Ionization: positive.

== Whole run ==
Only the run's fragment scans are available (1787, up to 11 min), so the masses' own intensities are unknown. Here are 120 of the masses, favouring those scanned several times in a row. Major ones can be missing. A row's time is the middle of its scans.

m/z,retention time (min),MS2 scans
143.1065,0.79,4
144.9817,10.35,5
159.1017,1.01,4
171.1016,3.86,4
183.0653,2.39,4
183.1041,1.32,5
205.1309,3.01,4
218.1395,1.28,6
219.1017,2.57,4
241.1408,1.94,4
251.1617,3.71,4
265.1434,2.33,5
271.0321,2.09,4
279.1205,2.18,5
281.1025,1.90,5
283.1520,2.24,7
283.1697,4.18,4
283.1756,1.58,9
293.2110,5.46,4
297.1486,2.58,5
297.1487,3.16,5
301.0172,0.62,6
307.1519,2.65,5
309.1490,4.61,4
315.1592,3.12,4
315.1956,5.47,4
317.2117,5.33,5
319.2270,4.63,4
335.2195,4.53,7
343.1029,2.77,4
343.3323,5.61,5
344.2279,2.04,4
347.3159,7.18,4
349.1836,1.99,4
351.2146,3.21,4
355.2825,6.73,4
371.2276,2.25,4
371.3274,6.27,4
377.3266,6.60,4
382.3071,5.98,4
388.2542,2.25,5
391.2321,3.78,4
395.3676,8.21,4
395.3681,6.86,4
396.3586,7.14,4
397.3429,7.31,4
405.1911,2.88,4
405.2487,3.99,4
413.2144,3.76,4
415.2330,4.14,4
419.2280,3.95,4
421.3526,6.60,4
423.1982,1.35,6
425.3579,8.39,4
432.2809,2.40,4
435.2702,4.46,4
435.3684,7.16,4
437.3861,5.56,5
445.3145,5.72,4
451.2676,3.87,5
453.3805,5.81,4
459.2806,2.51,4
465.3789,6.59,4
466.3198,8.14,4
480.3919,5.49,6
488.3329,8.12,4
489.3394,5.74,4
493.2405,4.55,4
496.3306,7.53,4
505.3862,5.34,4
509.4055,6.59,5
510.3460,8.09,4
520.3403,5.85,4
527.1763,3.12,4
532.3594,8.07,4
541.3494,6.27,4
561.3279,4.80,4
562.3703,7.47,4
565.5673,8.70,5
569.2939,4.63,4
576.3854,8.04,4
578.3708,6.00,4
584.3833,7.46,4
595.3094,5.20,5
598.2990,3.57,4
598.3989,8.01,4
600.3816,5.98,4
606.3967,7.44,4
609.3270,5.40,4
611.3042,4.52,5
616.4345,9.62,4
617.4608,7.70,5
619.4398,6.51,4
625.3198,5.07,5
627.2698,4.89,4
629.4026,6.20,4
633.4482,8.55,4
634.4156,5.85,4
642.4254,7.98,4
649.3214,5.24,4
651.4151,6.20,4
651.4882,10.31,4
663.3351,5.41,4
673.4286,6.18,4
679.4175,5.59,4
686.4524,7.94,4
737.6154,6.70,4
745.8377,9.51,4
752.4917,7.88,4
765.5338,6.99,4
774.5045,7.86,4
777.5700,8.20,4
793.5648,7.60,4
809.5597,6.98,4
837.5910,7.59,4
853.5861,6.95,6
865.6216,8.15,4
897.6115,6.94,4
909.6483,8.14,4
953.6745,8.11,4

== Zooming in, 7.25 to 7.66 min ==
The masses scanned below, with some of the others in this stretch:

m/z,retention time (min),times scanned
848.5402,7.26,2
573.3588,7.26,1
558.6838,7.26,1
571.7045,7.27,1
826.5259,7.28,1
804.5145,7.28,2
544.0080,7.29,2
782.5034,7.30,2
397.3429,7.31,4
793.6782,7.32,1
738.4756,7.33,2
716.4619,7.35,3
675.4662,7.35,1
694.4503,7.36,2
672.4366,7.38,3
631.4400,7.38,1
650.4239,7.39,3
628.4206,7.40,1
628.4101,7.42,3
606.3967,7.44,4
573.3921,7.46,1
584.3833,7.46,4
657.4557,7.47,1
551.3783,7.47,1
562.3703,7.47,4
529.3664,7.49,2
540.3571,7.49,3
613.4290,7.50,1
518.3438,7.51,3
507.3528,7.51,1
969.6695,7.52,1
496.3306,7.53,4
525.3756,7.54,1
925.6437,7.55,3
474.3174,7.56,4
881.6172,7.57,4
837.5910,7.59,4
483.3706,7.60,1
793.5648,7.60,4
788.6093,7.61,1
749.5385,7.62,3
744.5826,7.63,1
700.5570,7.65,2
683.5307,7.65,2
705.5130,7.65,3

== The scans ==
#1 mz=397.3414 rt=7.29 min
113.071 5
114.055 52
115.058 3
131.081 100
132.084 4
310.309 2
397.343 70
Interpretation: Ion C23H45N2O3+, likely [M+H]+ of C23H44N2O3; structure open.
Chance of each structure for C23H44N2O3 [M+H]+: CCCCCCCCCCCCCCCCCC(=O)NCCN1CCOC1=O (in silico): 0.16; something else: 0.84
Fragment ions: 397.343 C23H45N2O3+ precursor; 131.081 C5H11N2O2+; 114.055 C5H8NO2+; 113.071 C5H9N2O+

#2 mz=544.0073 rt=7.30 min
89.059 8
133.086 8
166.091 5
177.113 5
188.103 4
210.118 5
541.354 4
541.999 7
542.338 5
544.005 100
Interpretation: Small ions: 133.086 C6H13O3+, 89.059 C4H9O2+.

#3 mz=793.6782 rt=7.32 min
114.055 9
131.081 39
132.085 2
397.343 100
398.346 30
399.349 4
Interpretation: Comes out with scan 1, and together they fit one molecule, C23H44N2O3, as [M+H]+ there and [2M+H]+ here. So this ion is probably C46H89N4O6+.
Fragment ions: 397.343 C23H45N2O3+; 131.081 C5H11N2O2+; 114.055 C5H8NO2+

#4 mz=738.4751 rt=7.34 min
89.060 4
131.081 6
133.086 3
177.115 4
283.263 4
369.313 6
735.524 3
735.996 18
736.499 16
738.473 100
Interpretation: Small ions: 133.086 C6H13O3+, 131.081 C5H11N2O2+, 89.060 C4H9O2+.

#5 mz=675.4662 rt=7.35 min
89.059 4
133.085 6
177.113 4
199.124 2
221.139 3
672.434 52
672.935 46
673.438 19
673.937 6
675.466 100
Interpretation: Best ion formula, uncertain: C34H68NaO11+. Much of the strong signal is not assigned to this ion.

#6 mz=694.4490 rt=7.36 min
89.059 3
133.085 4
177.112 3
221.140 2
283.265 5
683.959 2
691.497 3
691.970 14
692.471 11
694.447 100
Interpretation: Small ions: 89.059 C4H9O2+.

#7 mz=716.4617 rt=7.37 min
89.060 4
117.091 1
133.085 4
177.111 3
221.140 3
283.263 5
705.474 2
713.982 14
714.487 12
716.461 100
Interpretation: Best ion formula, uncertain: C34H70NO12S+. This scan alone may not settle the call.

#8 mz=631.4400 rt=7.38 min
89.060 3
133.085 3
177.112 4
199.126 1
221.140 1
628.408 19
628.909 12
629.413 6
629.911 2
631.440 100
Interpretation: Best ion formula, uncertain: C32H64NaO10+.

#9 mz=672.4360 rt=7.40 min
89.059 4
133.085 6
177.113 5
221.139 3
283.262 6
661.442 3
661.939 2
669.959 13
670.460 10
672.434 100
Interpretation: Small ions: 89.059 C4H9O2+.

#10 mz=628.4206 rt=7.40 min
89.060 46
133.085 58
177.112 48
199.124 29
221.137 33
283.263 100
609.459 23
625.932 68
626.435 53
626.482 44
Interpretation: Small ions: 89.060 C4H9O2+.

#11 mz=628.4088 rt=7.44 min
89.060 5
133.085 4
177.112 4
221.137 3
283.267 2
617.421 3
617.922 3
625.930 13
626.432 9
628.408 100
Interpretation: Best ion formula, uncertain: C30H62NO10S+. This scan alone may not settle the call.

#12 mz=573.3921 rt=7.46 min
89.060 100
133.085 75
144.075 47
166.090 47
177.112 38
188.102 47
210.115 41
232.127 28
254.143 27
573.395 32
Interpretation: Small ions: 89.060 C4H9O2+.

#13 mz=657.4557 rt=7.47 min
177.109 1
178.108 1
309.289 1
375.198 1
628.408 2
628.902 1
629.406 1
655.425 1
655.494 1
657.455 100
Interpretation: Ion formula C34H66NaO10+; adduct and structure open. This scan alone may not settle the call.

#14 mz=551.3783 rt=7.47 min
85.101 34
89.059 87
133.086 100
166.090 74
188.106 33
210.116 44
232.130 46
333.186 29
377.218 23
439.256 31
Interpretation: Small ions: 133.086 C6H13O3+, 89.059 C4H9O2+, 85.101 C6H13+.

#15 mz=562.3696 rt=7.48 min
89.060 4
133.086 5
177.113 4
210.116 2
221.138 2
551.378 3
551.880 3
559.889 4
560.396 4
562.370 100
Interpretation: Small ions: 133.086 C6H13O3+, 89.060 C4H9O2+.

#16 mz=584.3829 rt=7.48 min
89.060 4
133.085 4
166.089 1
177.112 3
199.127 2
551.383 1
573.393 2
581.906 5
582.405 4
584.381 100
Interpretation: Small ions: 89.060 C4H9O2+.

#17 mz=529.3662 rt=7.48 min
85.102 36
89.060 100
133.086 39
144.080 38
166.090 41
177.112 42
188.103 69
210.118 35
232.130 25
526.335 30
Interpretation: Small ions: 144.080 C10H10N+, 133.086 C6H13O3+.

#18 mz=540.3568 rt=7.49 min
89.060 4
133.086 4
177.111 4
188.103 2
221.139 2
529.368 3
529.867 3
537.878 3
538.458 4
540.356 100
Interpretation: Small ions: 133.086 C6H13O3+, 89.060 C4H9O2+.

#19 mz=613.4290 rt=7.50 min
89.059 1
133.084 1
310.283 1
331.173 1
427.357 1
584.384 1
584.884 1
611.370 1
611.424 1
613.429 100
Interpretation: Ion formula C32H62NaO9+; adduct and structure open. This scan alone may not settle the call.

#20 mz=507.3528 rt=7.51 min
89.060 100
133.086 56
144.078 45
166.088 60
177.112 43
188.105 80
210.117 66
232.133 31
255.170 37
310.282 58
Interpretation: Small ions: 133.086 C6H13O3+, 89.060 C4H9O2+.

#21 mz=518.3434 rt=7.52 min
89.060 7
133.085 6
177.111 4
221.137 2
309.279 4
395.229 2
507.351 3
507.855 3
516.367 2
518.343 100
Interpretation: Small ions: 89.060 C4H9O2+.

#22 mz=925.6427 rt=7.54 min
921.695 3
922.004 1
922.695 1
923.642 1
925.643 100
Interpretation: Best ion formula, uncertain: C46H94NaO16+. Another ion of the same compound would help confirm this.

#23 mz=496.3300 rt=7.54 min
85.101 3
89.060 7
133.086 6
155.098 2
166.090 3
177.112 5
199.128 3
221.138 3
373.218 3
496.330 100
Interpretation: Small ions: 133.086 C6H13O3+, 89.060 C4H9O2+, 85.101 C6H13+.

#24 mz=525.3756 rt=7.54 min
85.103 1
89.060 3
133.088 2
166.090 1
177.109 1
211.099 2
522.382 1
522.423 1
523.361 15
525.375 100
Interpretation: Best ion formula, uncertain: C28H54NaO7+. This scan alone may not settle the call.

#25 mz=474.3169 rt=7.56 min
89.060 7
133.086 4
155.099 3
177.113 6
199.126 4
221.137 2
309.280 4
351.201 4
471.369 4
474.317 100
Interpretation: Small ions: 133.086 C6H13O3+, 89.060 C4H9O2+.

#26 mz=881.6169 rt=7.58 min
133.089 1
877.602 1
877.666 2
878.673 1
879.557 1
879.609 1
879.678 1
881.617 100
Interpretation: Best ion formula, uncertain: C44H90NaO15+. Another ion of the same compound would help confirm this.

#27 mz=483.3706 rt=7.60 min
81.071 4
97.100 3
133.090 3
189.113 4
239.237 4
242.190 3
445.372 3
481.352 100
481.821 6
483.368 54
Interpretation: Best ion formula, uncertain: C28H51O6+. This scan alone may not settle the call.

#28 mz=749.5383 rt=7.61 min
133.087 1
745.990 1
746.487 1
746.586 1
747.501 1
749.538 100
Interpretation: Best ion formula, uncertain: C38H78NaO12+. Another ion of the same compound would help confirm this.

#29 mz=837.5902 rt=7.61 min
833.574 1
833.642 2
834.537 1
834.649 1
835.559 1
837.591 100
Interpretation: Best ion formula, uncertain: C42H86NaO14+. Another ion of the same compound would help confirm this.

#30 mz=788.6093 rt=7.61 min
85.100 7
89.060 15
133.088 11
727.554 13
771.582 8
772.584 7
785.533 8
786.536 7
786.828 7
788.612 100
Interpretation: Best ion formula, uncertain: C40H86NO13+.

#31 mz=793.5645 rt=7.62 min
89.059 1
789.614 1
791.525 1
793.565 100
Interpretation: Best ion formula, uncertain: C40H82NaO13+. Another ion of the same compound would help confirm this.

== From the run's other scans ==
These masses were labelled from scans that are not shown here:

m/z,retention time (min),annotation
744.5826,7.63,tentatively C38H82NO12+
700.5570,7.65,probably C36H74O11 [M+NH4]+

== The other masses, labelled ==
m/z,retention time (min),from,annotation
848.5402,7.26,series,"likely an ethoxylated polymer, one of a series 44.026 Da apart in neutral mass"
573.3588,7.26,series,"likely an ethoxylated polymer, one of a series 44.026 Da apart in neutral mass"
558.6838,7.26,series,"likely an ethoxylated polymer, one of a series 44.026 Da apart in neutral mass"
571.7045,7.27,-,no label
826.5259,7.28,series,"likely an ethoxylated polymer, one of a series 44.026 Da apart in neutral mass"
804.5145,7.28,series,"likely an ethoxylated polymer, one of a series 44.026 Da apart in neutral mass"
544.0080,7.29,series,"likely an ethoxylated polymer, one of a series 44.026 Da apart in neutral mass"
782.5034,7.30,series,"likely an ethoxylated polymer, one of a series 44.026 Da apart in neutral mass"
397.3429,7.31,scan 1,probably C23H44N2O3 [M+H]+
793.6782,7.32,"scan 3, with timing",probably [2M+H]+ of the molecule that gives 397.3429 (C23H44N2O3)
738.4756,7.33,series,"likely an ethoxylated polymer, one of a series 44.026 Da apart in neutral mass"
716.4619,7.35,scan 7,"tentatively C34H70NO12S+, in a PEG-type series, so probably a contaminant"
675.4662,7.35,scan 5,tentatively C34H68NaO11+ (the spectrum may be mixed)
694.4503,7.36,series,"likely an ethoxylated polymer, one of a series 44.026 Da apart in neutral mass"
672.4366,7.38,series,"likely an ethoxylated polymer, one of a series 44.026 Da apart in neutral mass"
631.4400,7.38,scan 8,tentatively C32H64NaO10+
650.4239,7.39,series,"likely an ethoxylated polymer, one of a series 44.026 Da apart in neutral mass"
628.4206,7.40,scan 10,no label
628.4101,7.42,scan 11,"tentatively C30H62NO10S+, in a PEG-type series, so probably a contaminant"
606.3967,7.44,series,"likely an ethoxylated polymer, one of a series 44.026 Da apart in neutral mass"
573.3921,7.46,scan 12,no label
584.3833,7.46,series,"likely an ethoxylated polymer, one of a series 44.026 Da apart in neutral mass"
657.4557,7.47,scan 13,probably C34H66NaO10+
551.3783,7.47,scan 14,no label
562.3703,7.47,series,"likely an ethoxylated polymer, one of a series 44.026 Da apart in neutral mass"
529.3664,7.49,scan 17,no label
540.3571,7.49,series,"likely an ethoxylated polymer, one of a series 44.026 Da apart in neutral mass"
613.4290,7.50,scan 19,probably C32H62NaO9+
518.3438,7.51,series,"likely an ethoxylated polymer, one of a series 44.026 Da apart in neutral mass"
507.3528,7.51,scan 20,no label
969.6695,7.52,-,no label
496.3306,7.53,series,"likely an ethoxylated polymer, one of a series 44.026 Da apart in neutral mass"
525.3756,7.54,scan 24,tentatively C28H54NaO7+
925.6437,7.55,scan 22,tentatively C46H94NaO16+
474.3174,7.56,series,"likely an ethoxylated polymer, one of a series 44.026 Da apart in neutral mass"
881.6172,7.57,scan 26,tentatively C44H90NaO15+
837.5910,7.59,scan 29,tentatively C42H86NaO14+
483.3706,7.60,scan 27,tentatively C28H51O6+
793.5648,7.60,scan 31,tentatively C40H82NaO13+
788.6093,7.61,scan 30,tentatively C40H86NO13+
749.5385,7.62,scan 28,tentatively C38H78NaO12+
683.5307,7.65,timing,probably [M+H]+ of the molecule that gives 700.5570 (C36H74O11)
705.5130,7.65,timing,probably [M+Na]+ of the molecule that gives 700.5570 (C36H74O11)

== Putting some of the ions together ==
- At 7.31 min, 2 masses probably come from one molecule, C23H44N2O3: 397.3429 [M+H]+ and 793.6782 [2M+H]+.
- At 7.65 min, 3 masses probably come from one molecule, C36H74O11: 700.5570 [M+NH4]+, 683.5307 [M+H]+ and 705.5130 [M+Na]+.